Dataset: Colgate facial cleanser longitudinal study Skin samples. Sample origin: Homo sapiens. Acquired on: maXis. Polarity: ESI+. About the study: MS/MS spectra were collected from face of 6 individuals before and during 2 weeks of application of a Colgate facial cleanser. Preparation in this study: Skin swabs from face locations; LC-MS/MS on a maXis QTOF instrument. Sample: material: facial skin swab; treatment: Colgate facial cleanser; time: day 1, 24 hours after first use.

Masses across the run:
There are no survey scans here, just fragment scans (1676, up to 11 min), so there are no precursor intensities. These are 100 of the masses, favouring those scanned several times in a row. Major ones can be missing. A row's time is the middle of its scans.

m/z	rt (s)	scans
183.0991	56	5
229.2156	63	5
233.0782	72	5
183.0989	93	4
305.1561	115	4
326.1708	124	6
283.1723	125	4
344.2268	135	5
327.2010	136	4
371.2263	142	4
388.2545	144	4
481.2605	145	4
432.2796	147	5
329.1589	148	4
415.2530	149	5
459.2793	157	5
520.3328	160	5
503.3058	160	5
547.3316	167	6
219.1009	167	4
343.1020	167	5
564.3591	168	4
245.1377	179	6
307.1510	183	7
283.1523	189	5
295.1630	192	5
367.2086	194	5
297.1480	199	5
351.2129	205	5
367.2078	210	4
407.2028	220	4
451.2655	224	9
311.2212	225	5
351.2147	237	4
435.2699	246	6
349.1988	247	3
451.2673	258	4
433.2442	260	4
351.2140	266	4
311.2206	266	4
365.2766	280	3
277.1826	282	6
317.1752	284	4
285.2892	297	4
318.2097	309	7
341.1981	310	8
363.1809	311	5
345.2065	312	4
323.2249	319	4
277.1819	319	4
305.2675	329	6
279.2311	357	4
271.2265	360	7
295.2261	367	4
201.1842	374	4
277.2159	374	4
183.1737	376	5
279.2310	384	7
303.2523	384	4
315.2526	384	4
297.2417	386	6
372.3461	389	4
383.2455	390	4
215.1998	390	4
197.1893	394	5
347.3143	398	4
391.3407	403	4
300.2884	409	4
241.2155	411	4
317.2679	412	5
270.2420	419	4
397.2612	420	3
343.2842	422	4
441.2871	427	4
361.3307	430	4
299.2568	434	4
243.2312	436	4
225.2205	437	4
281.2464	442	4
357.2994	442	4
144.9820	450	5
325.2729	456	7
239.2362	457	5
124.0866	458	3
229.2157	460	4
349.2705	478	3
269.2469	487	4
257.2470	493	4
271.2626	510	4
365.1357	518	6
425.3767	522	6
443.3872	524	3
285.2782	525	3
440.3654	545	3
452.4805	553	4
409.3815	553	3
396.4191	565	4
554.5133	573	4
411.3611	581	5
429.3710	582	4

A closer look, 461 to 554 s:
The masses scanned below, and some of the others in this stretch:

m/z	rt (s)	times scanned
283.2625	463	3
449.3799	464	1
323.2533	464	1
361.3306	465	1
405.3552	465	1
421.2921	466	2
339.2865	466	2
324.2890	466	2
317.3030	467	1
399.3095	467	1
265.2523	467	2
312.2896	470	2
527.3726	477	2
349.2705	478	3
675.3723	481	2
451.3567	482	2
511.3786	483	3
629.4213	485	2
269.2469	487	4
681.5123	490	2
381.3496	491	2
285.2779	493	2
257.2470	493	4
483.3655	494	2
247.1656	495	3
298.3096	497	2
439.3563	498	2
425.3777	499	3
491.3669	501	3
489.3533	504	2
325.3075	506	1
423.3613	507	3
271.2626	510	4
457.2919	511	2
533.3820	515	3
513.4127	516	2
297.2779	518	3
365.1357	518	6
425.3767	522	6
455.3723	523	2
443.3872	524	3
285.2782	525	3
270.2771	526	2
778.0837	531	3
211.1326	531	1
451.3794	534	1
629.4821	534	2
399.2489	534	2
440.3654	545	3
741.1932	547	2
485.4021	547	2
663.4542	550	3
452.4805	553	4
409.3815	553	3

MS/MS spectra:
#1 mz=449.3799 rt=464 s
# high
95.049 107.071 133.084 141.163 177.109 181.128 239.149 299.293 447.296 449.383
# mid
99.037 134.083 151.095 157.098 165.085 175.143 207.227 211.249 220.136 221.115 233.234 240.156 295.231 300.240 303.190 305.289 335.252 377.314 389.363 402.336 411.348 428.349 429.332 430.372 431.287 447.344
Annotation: The ion is C25H53O6+. This scan alone may not settle the call.

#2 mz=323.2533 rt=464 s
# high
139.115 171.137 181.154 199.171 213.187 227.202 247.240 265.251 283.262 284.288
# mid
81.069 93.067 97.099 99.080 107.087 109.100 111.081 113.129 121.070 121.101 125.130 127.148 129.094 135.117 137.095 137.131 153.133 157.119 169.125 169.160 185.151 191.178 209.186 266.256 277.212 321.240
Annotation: Ion formula probably C18H36NaO3+. Another ion of the same compound would help confirm this. Confidence 0.78.
Annotated peaks:
  81.069 C6H9+
  99.080 C6H11O+
  109.100 C8H13+
  111.081 C7H11O+
  121.101 C9H13+
  127.148 C9H19+
  135.117 C10H15+
  171.137 C10H19O2+
  209.186 C12H26NaO+
  227.202 C14H27O2+ (loss of C4H9NaO)
  277.212 C16H30NaO2+ (loss of C2H6O)
  283.262 C18H35O2+ (loss of HNaO)

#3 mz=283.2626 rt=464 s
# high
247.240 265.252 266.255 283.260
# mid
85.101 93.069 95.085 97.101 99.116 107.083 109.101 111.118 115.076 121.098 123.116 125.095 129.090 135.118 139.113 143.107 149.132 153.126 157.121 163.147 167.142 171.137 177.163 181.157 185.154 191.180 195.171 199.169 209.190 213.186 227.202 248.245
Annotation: The ion is C18H35O2+. Confidence 1.00.
Annotated peaks:
  85.101 C6H13+
  93.069 C7H9+
  95.085 C7H11+
  97.101 C7H13+
  99.116 C7H15+
  109.101 C8H13+
  111.118 C8H15+
  115.076 C6H11O2+
  123.116 C9H15+
  125.095 C8H13O+
  129.090 C7H13O2+
  135.118 C10H15+
  143.107 C8H15O2+
  149.132 C11H17+
  157.121 C9H17O2+
  167.142 C11H19O+
  171.137 C10H19O2+
  181.157 C12H21O+
  185.154 C11H21O2+ (loss of C7H14)
  199.169 C12H23O2+ (loss of C6H12)
  209.190 C14H25O+ (loss of C4H10O)
  213.186 C13H25O2+ (loss of C5H10)
  247.240 C18H31+ (loss of 2 H2O)
  265.252 C18H33O+ (loss of H2O)
  283.260 precursor

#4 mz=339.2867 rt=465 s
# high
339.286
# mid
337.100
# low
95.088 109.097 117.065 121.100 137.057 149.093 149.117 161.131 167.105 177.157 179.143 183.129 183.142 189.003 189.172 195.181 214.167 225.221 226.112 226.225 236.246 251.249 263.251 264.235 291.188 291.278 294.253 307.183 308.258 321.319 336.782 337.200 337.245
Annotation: Ion formula probably C21H39O3+. This scan alone may not settle the call.

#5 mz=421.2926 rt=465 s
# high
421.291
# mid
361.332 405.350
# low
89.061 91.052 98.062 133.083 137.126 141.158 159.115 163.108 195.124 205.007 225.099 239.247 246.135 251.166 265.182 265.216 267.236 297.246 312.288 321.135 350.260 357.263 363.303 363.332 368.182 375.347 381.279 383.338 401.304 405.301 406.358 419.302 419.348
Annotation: Ion formula probably C23H42NaO5+. Another ion of the same compound would help confirm this.

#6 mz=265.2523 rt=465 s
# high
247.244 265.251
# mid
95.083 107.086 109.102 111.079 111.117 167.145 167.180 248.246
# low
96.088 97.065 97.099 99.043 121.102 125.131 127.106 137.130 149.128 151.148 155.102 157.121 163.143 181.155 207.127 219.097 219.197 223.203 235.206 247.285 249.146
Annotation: The ion is C18H33O+.

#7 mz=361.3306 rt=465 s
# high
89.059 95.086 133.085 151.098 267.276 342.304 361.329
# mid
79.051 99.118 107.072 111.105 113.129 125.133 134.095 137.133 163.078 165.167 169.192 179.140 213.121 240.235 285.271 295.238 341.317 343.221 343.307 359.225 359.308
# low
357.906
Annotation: Ion C21H45O4+, likely [M+H]+ of C21H44O4; structure open.

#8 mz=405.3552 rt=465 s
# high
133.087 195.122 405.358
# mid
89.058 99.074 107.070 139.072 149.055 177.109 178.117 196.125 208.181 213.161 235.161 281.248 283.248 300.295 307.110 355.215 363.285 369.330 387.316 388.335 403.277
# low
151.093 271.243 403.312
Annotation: Ion C23H49O5+, likely [M+H]+ of C23H48O5; structure open. This scan alone may not settle the call. Confidence 0.82.
Annotated peaks:
  107.070 C4H11O3+
  195.122 C8H19O5+
  405.358 precursor
Ranked candidates for C23H48O5 [M+H]+:
  2-[2-[2-(2-pentadecoxyethoxy)ethoxy]ethoxy]ethanol, CCCCCCCCCCCCCCCOCCOCCOCCOCCO: 0.29
  2-[2-[2-(4-tridecoxybutoxy)ethoxy]ethoxy]ethanol, CCCCCCCCCCCCCOCCCCOCCOCCOCCO: 0.03
  2-[2-[2-(2-pentadecan-8-yloxyethoxy)ethoxy]ethoxy]ethanol, CCCCCCCC(CCCCCCC)OCCOCCOCCOCCO: 0.03
  none of these: 0.65

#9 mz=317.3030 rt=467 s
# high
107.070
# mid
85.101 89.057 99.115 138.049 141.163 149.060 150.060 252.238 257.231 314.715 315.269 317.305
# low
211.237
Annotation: Ion C19H41O3+, likely [M+H]+ of C19H40O3; structure open. This scan alone may not settle the call. Confidence 0.81.
Annotated peaks:
  85.101 C6H13+
  107.070 C4H11O3+
  141.163 C10H21+
  317.305 precursor
Ranked candidates for C19H40O3 [M+H]+:
  2-(2-pentadecoxyethoxy)ethanol, CCCCCCCCCCCCCCCOCCOCCO: 0.24
  2-[2-(3,7,11-trimethyldodecoxy)ethoxy]ethanol, CC(C)CCCC(C)CCCC(C)CCOCCOCCO: 0.06
  CC(C)CCCCCCCCCCCCOCCOCCO (in silico): 0.03
  none of these: 0.67

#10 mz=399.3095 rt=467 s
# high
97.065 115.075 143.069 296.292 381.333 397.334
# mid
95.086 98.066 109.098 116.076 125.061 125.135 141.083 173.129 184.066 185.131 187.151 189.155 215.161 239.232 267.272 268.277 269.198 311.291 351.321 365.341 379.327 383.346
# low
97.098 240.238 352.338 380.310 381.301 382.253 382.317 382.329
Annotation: The ion is C23H43O5+. Confidence 0.95.
Annotated peaks:
  95.086 C7H11+
  97.065 C6H9O+
  115.075 C6H11O2+
  125.061 C7H9O2+
  143.069 C7H11O3+
  185.131 C14H17+
  381.301 C23H41O4+ (loss of H2O)

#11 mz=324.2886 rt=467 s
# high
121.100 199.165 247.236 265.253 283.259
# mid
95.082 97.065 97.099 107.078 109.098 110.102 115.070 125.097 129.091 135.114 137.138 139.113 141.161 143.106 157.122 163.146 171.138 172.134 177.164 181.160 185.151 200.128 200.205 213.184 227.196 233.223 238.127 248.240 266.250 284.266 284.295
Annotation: The ion is C20H38NO2+. This scan alone may not settle the call. Some main peaks are unassigned, so the spectrum may be mixed.

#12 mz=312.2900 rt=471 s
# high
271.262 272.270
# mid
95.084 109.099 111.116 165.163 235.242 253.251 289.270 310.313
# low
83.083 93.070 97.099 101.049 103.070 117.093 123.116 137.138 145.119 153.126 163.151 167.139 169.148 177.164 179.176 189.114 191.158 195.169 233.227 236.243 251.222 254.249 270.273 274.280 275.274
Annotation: The ion is C19H38NO2+. Confidence 0.97.
Annotated peaks:
  111.116 C8H15+
  165.163 C12H21+
  235.242 C17H31+ (loss of C2H7NO2)
  253.251 C17H33O+ (loss of C2H5NO)
  271.262 C17H35O2+ (loss of C2H3N)

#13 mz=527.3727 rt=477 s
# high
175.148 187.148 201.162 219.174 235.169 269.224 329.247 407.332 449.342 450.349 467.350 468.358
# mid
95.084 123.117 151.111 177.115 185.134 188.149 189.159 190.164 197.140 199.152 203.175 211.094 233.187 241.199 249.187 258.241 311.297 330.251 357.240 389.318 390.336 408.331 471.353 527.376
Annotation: The ion is C33H51O5+. Confidence 0.94. Likely class: Prenol lipids.
Annotated peaks:
  123.117 C9H15+
  151.111 C10H15O+
  175.148 C13H19+
  187.148 C14H19+
  219.174 C15H23O+
  235.169 C15H23O2+
  269.224 C20H29+
  329.247 C22H33O2+
  357.240 C23H33O3+
  389.318 C29H41+
  407.332 C29H43O+
  449.342 C31H45O2+ (loss of C2H6O3)
  467.350 C31H47O3+ (loss of C2H4O2)
  527.376 precursor

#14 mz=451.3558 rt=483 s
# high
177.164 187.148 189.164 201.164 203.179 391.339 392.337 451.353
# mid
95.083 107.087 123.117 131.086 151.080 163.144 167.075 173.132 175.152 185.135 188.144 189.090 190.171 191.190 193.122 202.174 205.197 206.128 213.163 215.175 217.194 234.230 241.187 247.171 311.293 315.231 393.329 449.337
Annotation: The ion is C31H47O2+. Confidence 0.97.
Annotated peaks:
  107.087 C8H11+
  123.117 C9H15+
  131.086 C10H11+
  173.132 C13H17+
  177.164 C13H21+
  187.148 C14H19+
  189.090 C12H13O2+
  189.164 C14H21+
  193.122 C12H17O2+
  201.164 C15H21+
  203.179 C15H23+
  213.163 C16H21+
  217.194 C16H25+
  247.171 C16H23O2+
  311.293 C20H39O2+
  315.231 C21H31O2+
  451.353 precursor

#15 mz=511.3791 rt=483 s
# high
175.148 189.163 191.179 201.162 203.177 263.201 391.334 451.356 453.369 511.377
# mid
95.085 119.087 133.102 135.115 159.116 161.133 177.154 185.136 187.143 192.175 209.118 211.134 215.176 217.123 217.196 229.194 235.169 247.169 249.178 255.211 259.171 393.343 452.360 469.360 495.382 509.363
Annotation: The ion is C33H51O4+. Confidence 1.00.
Annotated peaks:
  95.085 C7H11+
  159.116 C12H15+
  161.133 C12H17+
  175.148 C13H19+
  189.163 C14H21+
  191.179 C14H23+
  201.162 C15H21+
  209.118 C12H17O3+
  211.134 C12H19O3+
  217.123 C14H17O2+
  217.196 C16H25+
  229.194 C17H25+
  235.169 C15H23O2+
  247.169 C16H23O2+
  255.211 C19H27+
  259.171 C17H23O2+
  263.201 C17H27O2+
  391.334 C29H43+
  451.356 C31H47O2+ (loss of C2H4O2)
  453.369 C31H49O2+ (loss of C2H2O2)
  511.377 precursor

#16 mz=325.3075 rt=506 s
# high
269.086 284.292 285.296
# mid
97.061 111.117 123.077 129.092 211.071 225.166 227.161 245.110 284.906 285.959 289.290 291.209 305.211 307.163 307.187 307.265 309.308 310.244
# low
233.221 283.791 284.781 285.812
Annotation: Low-mass fragments fit 111.117 C8H15+.

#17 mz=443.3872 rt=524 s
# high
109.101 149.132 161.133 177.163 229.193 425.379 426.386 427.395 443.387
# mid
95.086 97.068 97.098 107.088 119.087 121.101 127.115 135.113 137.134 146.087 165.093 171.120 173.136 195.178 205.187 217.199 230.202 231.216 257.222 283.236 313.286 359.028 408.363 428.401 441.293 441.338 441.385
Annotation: The ion is C30H51O2+. Confidence 0.99.
Annotated peaks:
  95.086 C7H11+
  109.101 C8H13+
  121.101 C9H13+
  149.132 C11H17+
  161.133 C12H17+
  177.163 C13H21+
  229.193 C17H25+
  313.286 C23H37+
  425.379 C30H49O+ (loss of H2O)
Ranked candidates for C30H52O3 [M+H-H2O]+:
  Panaxadiol, CC1(C)CCCC(C)(C2CCC3(C)C2C(O)CC2C4(C)CCC(O)C(C)(C)C4CCC23C)O1: 0.14
  none of these: 0.86

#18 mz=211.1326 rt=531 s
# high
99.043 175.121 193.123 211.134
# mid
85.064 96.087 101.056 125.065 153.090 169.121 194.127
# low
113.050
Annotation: The ion is C12H19O3+. Confidence 0.94.
Annotated peaks:
  85.064 C5H9O+
  99.043 C5H7O2+
  153.090 C9H13O2+ (loss of C3H6O)
  169.121 C10H17O2+ (loss of C2H2O)
  193.123 C12H17O2+ (loss of H2O)
  211.134 precursor

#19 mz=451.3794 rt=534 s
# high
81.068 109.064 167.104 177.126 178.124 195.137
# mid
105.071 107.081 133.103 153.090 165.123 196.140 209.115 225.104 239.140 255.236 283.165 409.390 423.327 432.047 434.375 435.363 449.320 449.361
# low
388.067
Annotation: Ion formula probably C28H51O4+. This scan alone may not settle the call.

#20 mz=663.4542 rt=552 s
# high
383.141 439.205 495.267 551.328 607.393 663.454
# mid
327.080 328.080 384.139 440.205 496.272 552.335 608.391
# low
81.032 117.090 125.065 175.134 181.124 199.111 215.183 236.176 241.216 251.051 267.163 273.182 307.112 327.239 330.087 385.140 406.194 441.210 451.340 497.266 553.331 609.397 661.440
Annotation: Neutral formula C42H63O4P ([M+H]+); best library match Tris(2,4-di-tert-butylphenyl)phosphate, SMILES CC(C)(C)c1ccc(OP(=O)(Oc2ccc(C(C)(C)C)cc2C(C)(C)C)Oc2ccc(C(C)(C)C)cc2C(C)(C)C)c(C(C)(C)C)c1. Belongs to Organic acids and derivatives / Organic phosphoric acids and derivatives.
Annotated peaks:
  383.141 C22H24O4P+
  439.205 C26H32O4P+
  495.267 C30H40O4P+
  551.328 C34H48O4P+
  607.393 C38H56O4P+ (loss of C4H8)
  663.454 precursor

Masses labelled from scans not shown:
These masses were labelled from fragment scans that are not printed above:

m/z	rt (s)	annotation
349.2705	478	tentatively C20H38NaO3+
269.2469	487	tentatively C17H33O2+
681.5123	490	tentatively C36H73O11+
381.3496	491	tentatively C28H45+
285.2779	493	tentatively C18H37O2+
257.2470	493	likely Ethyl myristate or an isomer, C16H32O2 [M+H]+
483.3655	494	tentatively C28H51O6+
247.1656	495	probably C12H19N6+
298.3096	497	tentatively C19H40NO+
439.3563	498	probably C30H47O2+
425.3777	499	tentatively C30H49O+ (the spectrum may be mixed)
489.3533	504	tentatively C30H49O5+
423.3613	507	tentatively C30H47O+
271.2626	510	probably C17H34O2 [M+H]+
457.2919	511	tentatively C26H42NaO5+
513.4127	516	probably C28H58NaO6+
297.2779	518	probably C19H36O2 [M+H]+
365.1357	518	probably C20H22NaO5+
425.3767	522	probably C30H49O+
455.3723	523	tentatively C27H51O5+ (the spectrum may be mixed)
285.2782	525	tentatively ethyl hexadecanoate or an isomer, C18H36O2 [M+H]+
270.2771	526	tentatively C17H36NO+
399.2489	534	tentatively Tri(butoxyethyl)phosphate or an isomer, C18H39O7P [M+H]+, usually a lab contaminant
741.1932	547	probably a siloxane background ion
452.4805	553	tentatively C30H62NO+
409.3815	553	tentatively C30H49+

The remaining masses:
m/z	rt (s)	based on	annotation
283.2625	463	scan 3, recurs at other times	C18H35O2+ (perhaps background, or a peak's tail)
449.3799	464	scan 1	probably C25H53O6+
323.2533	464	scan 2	tentatively C18H36NaO3+
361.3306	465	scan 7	probably C21H44O4 [M+H]+
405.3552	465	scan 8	probably C23H48O5 [M+H]+
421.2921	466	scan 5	tentatively C23H42NaO5+
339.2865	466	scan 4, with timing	tentatively C21H39O3+, though it may just be [M+Na]+ of the molecule that gives 317.3030 (C19H40O3)
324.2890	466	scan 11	probably C20H38NO2+ (the spectrum may be mixed)
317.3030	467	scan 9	probably C19H40O3 [M+H]+
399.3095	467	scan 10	C23H43O5+
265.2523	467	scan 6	probably C18H33O+
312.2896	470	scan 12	C19H38NO2+
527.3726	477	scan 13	C33H51O5+
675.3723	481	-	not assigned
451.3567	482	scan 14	C31H47O2+
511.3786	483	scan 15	C33H51O4+
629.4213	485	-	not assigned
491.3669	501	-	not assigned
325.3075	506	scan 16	not assigned
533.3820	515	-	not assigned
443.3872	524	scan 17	C30H51O2+
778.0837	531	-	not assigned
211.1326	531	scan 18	C12H19O3+
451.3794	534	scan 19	tentatively C28H51O4+
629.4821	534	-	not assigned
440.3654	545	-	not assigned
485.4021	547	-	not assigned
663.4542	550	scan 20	putatively Tris(2,4-di-tert-butylphenyl)phosphate, C42H63O4P [M+H]+, usually a lab contaminant